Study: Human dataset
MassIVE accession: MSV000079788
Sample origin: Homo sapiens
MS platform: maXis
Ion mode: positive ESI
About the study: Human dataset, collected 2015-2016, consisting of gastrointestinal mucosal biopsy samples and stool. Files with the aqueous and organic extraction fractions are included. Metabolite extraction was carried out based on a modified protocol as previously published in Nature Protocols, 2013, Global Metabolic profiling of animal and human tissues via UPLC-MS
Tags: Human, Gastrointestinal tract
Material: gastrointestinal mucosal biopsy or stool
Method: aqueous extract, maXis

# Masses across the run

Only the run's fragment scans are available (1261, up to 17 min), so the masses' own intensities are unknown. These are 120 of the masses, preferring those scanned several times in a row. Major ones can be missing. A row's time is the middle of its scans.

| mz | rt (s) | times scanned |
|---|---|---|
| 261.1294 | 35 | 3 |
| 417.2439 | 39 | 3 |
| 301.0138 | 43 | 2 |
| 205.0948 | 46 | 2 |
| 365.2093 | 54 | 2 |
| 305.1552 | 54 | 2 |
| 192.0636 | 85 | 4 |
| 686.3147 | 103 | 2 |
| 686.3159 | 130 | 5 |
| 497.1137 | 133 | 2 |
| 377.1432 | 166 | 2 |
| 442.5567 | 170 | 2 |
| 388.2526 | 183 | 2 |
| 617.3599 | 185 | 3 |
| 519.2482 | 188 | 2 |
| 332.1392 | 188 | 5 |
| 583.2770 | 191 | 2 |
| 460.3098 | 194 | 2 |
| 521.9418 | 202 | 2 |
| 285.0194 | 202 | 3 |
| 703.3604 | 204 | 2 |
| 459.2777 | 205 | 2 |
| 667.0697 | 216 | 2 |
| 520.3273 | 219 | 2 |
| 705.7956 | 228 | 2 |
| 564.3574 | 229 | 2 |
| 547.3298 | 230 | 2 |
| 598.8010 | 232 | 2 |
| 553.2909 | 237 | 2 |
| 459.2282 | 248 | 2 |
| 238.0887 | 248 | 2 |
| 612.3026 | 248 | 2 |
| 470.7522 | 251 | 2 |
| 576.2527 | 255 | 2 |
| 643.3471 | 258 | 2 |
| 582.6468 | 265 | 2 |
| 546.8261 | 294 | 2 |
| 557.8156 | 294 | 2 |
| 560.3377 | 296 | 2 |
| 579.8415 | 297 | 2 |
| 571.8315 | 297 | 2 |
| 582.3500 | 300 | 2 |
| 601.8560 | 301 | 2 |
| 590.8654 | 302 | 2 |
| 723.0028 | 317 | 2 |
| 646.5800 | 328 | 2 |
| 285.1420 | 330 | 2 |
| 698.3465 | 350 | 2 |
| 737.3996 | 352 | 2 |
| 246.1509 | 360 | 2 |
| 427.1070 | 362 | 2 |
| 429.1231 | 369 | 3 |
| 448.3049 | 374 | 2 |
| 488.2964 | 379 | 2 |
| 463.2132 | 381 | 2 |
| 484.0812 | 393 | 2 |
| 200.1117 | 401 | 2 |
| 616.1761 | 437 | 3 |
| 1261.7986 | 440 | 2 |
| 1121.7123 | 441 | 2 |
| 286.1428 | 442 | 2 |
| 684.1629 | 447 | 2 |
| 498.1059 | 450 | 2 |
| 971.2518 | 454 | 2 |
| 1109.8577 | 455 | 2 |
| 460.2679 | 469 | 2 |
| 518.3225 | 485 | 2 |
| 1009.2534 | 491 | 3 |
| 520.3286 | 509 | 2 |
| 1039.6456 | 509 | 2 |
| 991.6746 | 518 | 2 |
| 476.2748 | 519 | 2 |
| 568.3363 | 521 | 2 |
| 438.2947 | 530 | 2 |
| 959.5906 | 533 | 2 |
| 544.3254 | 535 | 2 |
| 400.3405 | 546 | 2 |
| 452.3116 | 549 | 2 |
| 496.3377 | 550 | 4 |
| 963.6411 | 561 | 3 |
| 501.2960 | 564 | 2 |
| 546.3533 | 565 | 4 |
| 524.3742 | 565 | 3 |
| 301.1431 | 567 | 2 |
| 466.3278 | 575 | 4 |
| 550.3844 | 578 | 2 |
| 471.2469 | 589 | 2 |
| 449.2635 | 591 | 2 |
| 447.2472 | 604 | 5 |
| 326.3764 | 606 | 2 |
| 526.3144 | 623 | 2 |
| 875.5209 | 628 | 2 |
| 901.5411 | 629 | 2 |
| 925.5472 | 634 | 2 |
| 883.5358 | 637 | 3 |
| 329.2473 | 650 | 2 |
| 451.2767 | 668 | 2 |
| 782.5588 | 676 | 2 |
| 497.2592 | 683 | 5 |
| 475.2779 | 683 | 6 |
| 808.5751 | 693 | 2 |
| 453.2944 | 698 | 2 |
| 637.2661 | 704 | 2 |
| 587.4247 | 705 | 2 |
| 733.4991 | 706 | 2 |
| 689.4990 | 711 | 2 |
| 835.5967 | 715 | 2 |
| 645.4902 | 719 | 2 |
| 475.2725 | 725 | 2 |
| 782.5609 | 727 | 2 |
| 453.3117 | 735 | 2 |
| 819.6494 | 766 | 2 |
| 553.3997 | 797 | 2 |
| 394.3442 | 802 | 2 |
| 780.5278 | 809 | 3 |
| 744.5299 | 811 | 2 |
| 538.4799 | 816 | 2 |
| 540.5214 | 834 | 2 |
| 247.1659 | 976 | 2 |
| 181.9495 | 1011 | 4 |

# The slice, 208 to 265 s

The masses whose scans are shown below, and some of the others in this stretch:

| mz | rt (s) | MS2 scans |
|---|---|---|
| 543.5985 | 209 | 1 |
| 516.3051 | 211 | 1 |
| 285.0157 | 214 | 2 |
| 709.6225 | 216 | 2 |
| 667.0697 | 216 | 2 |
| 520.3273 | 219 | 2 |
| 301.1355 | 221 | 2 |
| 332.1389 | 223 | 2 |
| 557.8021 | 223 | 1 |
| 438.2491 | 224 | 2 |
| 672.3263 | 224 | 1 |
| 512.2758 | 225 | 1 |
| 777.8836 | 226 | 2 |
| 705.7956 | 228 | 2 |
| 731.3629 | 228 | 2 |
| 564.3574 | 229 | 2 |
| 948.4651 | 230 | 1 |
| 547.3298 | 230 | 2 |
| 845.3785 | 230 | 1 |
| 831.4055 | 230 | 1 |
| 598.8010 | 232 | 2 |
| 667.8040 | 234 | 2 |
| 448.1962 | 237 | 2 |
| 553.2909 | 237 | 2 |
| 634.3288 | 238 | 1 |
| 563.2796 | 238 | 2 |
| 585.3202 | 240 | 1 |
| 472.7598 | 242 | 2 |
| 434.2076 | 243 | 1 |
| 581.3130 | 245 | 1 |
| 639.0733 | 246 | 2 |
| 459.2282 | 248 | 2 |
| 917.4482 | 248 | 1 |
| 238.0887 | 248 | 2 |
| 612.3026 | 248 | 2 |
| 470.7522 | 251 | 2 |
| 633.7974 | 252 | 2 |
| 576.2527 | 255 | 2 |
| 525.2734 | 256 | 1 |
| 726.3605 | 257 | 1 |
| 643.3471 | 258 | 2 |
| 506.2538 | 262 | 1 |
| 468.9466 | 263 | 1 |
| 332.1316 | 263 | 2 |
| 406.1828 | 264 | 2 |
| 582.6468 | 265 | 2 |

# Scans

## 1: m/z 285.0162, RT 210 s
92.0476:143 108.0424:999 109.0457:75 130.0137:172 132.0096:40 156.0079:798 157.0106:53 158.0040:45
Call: Formula candidates: C10H9N2O6S+, score 0.59. If right, neutral C10H8N2O6S, [M+H]+. Assuming C10H9N2O6S+: assigned ions: 132.0096 C4H6NO2S+, 130.0137 C4H4NO4+, 108.0424 C6H6NO+, 92.0476 C6H6N+.

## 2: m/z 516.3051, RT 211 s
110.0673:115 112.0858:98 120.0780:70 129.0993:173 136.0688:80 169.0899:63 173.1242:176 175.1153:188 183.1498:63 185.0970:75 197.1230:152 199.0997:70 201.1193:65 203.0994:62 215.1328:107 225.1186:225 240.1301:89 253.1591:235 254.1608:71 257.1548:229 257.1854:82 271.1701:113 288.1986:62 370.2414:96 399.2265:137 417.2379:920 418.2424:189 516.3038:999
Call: Unassigned.

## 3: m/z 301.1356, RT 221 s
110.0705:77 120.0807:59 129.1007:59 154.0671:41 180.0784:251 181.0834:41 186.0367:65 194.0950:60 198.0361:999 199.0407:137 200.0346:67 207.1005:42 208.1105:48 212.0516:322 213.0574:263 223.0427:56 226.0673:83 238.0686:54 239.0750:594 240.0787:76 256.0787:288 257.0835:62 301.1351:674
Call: C17H21N2OS+; most likely C17H20N2OS as [M+H]+. No structure assigned. Class: Benzothiazines.
Peaks: 301.1351 C17H21N2OS+ precursor; 256.0787 C15H14NOS+ loss of C2H7N; 238.0686 C15H12NS+; 226.0673 C14H12NS+ loss of C3H9NO; 212.0516 C13H10NS+ loss of C4H11NO; 208.1105 C15H14N+ loss of C2H7NOS; 198.0361 C12H8NS+; 194.0950 C14H12N+; 186.0367 C11H8NS+; 180.0784 C13H10N+; 154.0671 C8H12NS+
Candidates for C17H20N2OS [M+H]+, with the chance of each: 0.45 Promethazine sulfoxide, CC(CN1c2ccccc2S(=O)c2ccccc21)N(C)C; 0.18 promazine sulfoxide, CN(C)CCCN1c2ccccc2S(=O)c2ccccc21; 0.05 CN(C)CCC[N+]1([O-])c2ccccc2Sc2ccccc21; 0.32 none of these

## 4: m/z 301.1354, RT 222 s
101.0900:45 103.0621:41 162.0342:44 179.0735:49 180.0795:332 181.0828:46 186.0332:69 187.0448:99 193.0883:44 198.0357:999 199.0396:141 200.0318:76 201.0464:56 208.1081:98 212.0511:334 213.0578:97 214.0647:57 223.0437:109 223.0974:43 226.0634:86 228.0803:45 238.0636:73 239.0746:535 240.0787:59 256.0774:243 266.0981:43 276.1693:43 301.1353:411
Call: C17H21N2OS+; most likely C17H20N2OS as [M+H]+. No structure assigned. Class: Benzothiazines.
Peaks: 301.1353 C17H21N2OS+ precursor; 266.0981 C17H16NS+ loss of H2O + NH3; 256.0774 C15H14NOS+ loss of C2H7N; 228.0803 C14H14NS+ loss of C3H7NO; 212.0511 C13H10NS+ loss of C4H11NO; 201.0464 C11H9N2S+; 198.0357 C12H8NS+; 180.0795 C13H10N+
Candidates for C17H20N2OS [M+H]+, with the chance of each: 0.45 Promethazine sulfoxide, CC(CN1c2ccccc2S(=O)c2ccccc21)N(C)C; 0.18 promazine sulfoxide, CN(C)CCCN1c2ccccc2S(=O)c2ccccc21; 0.05 CN(C)CCC[N+]1([O-])c2ccccc2Sc2ccccc21; 0.32 none of these

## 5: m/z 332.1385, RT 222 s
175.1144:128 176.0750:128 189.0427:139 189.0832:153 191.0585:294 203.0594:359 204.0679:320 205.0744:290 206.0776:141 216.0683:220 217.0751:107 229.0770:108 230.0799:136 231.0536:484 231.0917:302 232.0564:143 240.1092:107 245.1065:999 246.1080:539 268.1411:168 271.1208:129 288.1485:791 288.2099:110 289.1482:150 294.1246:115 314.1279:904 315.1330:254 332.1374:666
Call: C17H19FN3O3+; most likely C17H18FN3O3 as [M+H]+. No structure assigned. Class: Quinolines and derivatives.
Peaks: 332.1374 C17H19FN3O3+ precursor; 314.1279 C17H17FN3O2+ loss of H2O; 288.1485 C16H19FN3O+ loss of CO2; 271.1208 C16H16FN2O+ loss of CH3NO2; 240.1092 C14H14N3O+ loss of C3H5FO2; 231.0536 C12H8FN2O2+; 230.0799 C13H12NO3+; 191.0585 C10H8FN2O+; 189.0427 C10H6FN2O+

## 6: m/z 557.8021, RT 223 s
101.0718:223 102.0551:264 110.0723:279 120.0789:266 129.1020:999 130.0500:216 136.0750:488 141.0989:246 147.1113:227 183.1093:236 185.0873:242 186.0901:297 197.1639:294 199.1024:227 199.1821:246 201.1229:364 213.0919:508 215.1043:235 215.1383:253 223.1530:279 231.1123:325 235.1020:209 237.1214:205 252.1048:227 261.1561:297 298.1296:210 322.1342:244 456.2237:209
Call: Small ions: 102.0551 C4H8NO2+, 101.0718 C4H9N2O+.

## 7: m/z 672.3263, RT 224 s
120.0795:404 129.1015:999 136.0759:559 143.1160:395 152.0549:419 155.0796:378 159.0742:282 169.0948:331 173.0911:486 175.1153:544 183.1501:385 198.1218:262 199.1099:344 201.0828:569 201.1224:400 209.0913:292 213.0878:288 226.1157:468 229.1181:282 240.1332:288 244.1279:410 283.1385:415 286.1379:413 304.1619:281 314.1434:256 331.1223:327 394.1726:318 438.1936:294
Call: Unknown.

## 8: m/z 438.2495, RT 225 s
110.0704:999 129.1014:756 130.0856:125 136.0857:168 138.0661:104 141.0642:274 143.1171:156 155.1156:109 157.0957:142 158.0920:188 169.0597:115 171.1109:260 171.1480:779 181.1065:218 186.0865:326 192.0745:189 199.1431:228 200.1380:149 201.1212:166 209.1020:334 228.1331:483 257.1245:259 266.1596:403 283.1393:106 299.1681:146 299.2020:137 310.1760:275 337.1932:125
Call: Unassigned.

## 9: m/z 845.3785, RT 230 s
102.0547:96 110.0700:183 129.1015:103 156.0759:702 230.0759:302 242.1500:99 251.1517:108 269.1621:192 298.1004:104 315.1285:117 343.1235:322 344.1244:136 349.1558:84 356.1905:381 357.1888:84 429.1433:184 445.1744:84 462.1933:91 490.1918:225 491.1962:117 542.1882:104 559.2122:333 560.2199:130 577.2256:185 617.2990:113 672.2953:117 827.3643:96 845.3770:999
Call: Ion formula probably C37H53N10O13+.
Peaks: 845.3770 C37H53N10O13+ precursor; 827.3643 C37H51N10O12+ loss of H2O; 251.1517 C17H19N2+; 156.0759 C6H10N3O2+; 110.0700 C5H8N3+; 102.0547 C4H8NO2+
Candidates for C37H52N10O13 [M+H]+, with the chance of each: 0.15 CC(=O)NC(C)C(=O)NC(CC(=O)O)C(=O)NC(CC(N)=O)C(=O)NC(Cc1ccccc1)C(=O)NC(CO)C(=O)NC(CC(C)C)C(=O)NC(Cc1cnc[nH]1)C(=O)O (in silico); 0.85 none of these

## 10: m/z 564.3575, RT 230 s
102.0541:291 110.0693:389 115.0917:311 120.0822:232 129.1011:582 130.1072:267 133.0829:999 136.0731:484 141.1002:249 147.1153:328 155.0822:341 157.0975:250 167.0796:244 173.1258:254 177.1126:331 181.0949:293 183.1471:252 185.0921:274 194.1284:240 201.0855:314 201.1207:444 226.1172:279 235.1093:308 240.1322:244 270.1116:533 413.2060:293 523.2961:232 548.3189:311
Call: Composition C24H54NO13+; not identified further. A better scan would help confirm this.

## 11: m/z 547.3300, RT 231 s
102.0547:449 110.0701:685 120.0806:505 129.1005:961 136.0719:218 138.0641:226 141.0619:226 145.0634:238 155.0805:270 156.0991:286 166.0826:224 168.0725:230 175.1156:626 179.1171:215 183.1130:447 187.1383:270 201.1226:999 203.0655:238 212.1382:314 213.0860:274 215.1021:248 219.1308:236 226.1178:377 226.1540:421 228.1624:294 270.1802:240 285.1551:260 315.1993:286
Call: Small ions: 102.0547 C4H8NO2+.

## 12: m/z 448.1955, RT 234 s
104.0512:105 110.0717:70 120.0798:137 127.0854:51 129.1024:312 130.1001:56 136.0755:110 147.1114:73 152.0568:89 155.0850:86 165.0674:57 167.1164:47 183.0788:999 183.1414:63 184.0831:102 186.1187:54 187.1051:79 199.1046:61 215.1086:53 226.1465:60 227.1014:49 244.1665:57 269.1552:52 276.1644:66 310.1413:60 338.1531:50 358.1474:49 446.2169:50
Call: Ion formula probably C23H30NO8+. A better scan would help confirm this.
Peaks: 358.1474 C16H24NO8+ loss of C7H6; 310.1413 C19H20NO3+; 244.1665 C16H22NO+; 183.0788 C13H11O+; 165.0674 C13H9+; 155.0850 C12H11+; 136.0755 C8H10NO+

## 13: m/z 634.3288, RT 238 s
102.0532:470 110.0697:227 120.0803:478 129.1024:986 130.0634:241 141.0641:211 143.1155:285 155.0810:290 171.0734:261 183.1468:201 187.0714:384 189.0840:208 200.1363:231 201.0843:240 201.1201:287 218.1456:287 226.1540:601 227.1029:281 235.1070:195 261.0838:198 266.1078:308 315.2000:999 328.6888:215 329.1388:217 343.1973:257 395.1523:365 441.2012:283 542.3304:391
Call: Small ions: 102.0532 C4H8NO2+.

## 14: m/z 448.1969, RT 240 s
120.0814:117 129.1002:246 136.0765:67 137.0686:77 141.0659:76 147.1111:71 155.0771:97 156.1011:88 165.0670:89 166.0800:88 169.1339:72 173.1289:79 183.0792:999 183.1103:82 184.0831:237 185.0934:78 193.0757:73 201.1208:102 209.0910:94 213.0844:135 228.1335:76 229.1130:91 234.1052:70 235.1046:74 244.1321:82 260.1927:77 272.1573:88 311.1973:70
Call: Ion formula probably C23H30NO8+.
Peaks: 311.1973 C21H27O2+; 244.1321 C15H18NO2+; 185.0934 C13H13O+; 183.0792 C13H11O+; 156.1011 C8H14NO2+; 136.0765 C8H10NO+
Candidates for C23H29NO8 [M+H]+, with the chance of each: 0.07 C[N+](C)(CCOC(c1ccccc1)c1ccc(O)cc1)C1OC(C(=O)[O-])C(O)C(O)C1O (in silico); 0.05 C[N+](C)(CCOC(c1ccccc1)c1ccccc1O)C1OC(C(=O)[O-])C(O)C(O)C1O (in silico); 0.88 none of these

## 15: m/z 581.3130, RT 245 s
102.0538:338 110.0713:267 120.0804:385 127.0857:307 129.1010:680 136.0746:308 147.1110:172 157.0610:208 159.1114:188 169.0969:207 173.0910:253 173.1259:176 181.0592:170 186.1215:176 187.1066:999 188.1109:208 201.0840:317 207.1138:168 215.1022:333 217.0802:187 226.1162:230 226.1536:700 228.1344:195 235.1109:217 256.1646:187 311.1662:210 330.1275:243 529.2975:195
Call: Small ions: 102.0538 C4H8NO2+.

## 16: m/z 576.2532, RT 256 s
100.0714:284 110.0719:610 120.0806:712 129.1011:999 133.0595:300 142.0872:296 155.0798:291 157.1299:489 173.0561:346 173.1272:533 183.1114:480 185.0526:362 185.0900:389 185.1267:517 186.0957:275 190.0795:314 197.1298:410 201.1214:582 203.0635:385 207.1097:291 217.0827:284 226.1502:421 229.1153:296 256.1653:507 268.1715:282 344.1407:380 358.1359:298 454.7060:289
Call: Unassigned.

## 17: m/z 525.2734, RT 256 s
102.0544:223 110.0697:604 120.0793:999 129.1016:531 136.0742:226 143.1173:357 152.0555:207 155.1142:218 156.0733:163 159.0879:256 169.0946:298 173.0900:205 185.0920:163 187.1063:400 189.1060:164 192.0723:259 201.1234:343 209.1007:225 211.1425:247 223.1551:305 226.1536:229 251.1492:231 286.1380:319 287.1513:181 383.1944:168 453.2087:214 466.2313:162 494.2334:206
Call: Losses from the precursor: CH5N to 494.2334. Small ions: 102.0544 C4H8NO2+.

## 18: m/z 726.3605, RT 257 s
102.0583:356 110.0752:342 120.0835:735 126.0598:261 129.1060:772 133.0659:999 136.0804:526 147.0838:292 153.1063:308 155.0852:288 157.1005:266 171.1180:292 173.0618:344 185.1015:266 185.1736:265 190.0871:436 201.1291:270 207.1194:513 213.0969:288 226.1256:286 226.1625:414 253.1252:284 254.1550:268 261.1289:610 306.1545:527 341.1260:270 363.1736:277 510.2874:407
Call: Small ions: 157.1005 C12H13+, 155.0852 C12H11+.

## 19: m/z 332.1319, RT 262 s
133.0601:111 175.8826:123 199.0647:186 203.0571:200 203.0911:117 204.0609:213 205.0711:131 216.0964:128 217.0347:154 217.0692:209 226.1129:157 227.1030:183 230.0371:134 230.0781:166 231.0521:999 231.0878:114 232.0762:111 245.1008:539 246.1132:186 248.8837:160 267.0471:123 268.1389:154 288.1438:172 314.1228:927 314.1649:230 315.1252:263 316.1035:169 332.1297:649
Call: Losses from the precursor: H2O to 314.1228, C5H7NO3 to 203.0911. Formula candidates: C14H22NO8+, score 0.85. If right, neutral C14H21NO8, [M+H]+. Assuming C14H22NO8+: peaks explained: 316.1035 C13H18NO8+, 314.1228 C14H20NO7+, 288.1438 C13H22NO6+, 245.1008 C11H17O6+, 230.0781 C13H12NO3+, 217.0692 C9H13O6+, 217.0347 C8H9O7+, 205.0711 C8H13O6+, 203.0911 C9H15O5+.

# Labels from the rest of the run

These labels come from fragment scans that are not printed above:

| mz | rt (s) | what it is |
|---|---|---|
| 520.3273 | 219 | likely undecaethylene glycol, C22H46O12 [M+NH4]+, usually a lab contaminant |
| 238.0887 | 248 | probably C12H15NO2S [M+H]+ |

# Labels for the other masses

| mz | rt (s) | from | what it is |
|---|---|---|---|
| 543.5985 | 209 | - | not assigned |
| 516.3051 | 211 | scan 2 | not assigned |
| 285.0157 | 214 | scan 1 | not assigned |
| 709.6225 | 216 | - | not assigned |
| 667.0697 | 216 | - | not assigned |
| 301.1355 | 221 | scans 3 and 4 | probably C17H20N2OS [M+H]+ |
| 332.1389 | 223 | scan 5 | probably C17H18FN3O3 [M+H]+ |
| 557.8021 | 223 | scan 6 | not assigned |
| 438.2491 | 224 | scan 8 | not assigned |
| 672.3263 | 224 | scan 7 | not assigned |
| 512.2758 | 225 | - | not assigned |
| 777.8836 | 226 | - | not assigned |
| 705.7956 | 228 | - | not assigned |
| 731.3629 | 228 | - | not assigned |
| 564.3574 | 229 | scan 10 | probably C24H54NO13+ |
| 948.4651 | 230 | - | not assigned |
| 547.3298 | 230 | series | likely an ethoxylated polymer, in a series 44.026 Da apart in neutral mass |
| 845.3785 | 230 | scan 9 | tentatively C37H53N10O13+ |
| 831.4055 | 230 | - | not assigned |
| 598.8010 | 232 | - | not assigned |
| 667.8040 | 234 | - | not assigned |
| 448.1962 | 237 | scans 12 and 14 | tentatively C23H30NO8+ |
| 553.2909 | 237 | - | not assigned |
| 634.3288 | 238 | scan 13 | not assigned |
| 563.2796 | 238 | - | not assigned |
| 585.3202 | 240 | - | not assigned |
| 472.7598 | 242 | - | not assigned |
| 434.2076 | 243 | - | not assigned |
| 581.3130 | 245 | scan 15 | not assigned |
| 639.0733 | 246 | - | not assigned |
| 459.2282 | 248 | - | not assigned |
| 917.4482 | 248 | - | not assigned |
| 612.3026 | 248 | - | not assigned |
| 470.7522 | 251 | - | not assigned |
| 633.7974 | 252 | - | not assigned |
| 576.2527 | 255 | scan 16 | not assigned |
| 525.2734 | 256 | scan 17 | not assigned |
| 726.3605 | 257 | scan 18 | not assigned |
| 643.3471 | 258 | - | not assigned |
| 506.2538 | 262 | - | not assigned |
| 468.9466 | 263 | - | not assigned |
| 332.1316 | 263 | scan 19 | not assigned |
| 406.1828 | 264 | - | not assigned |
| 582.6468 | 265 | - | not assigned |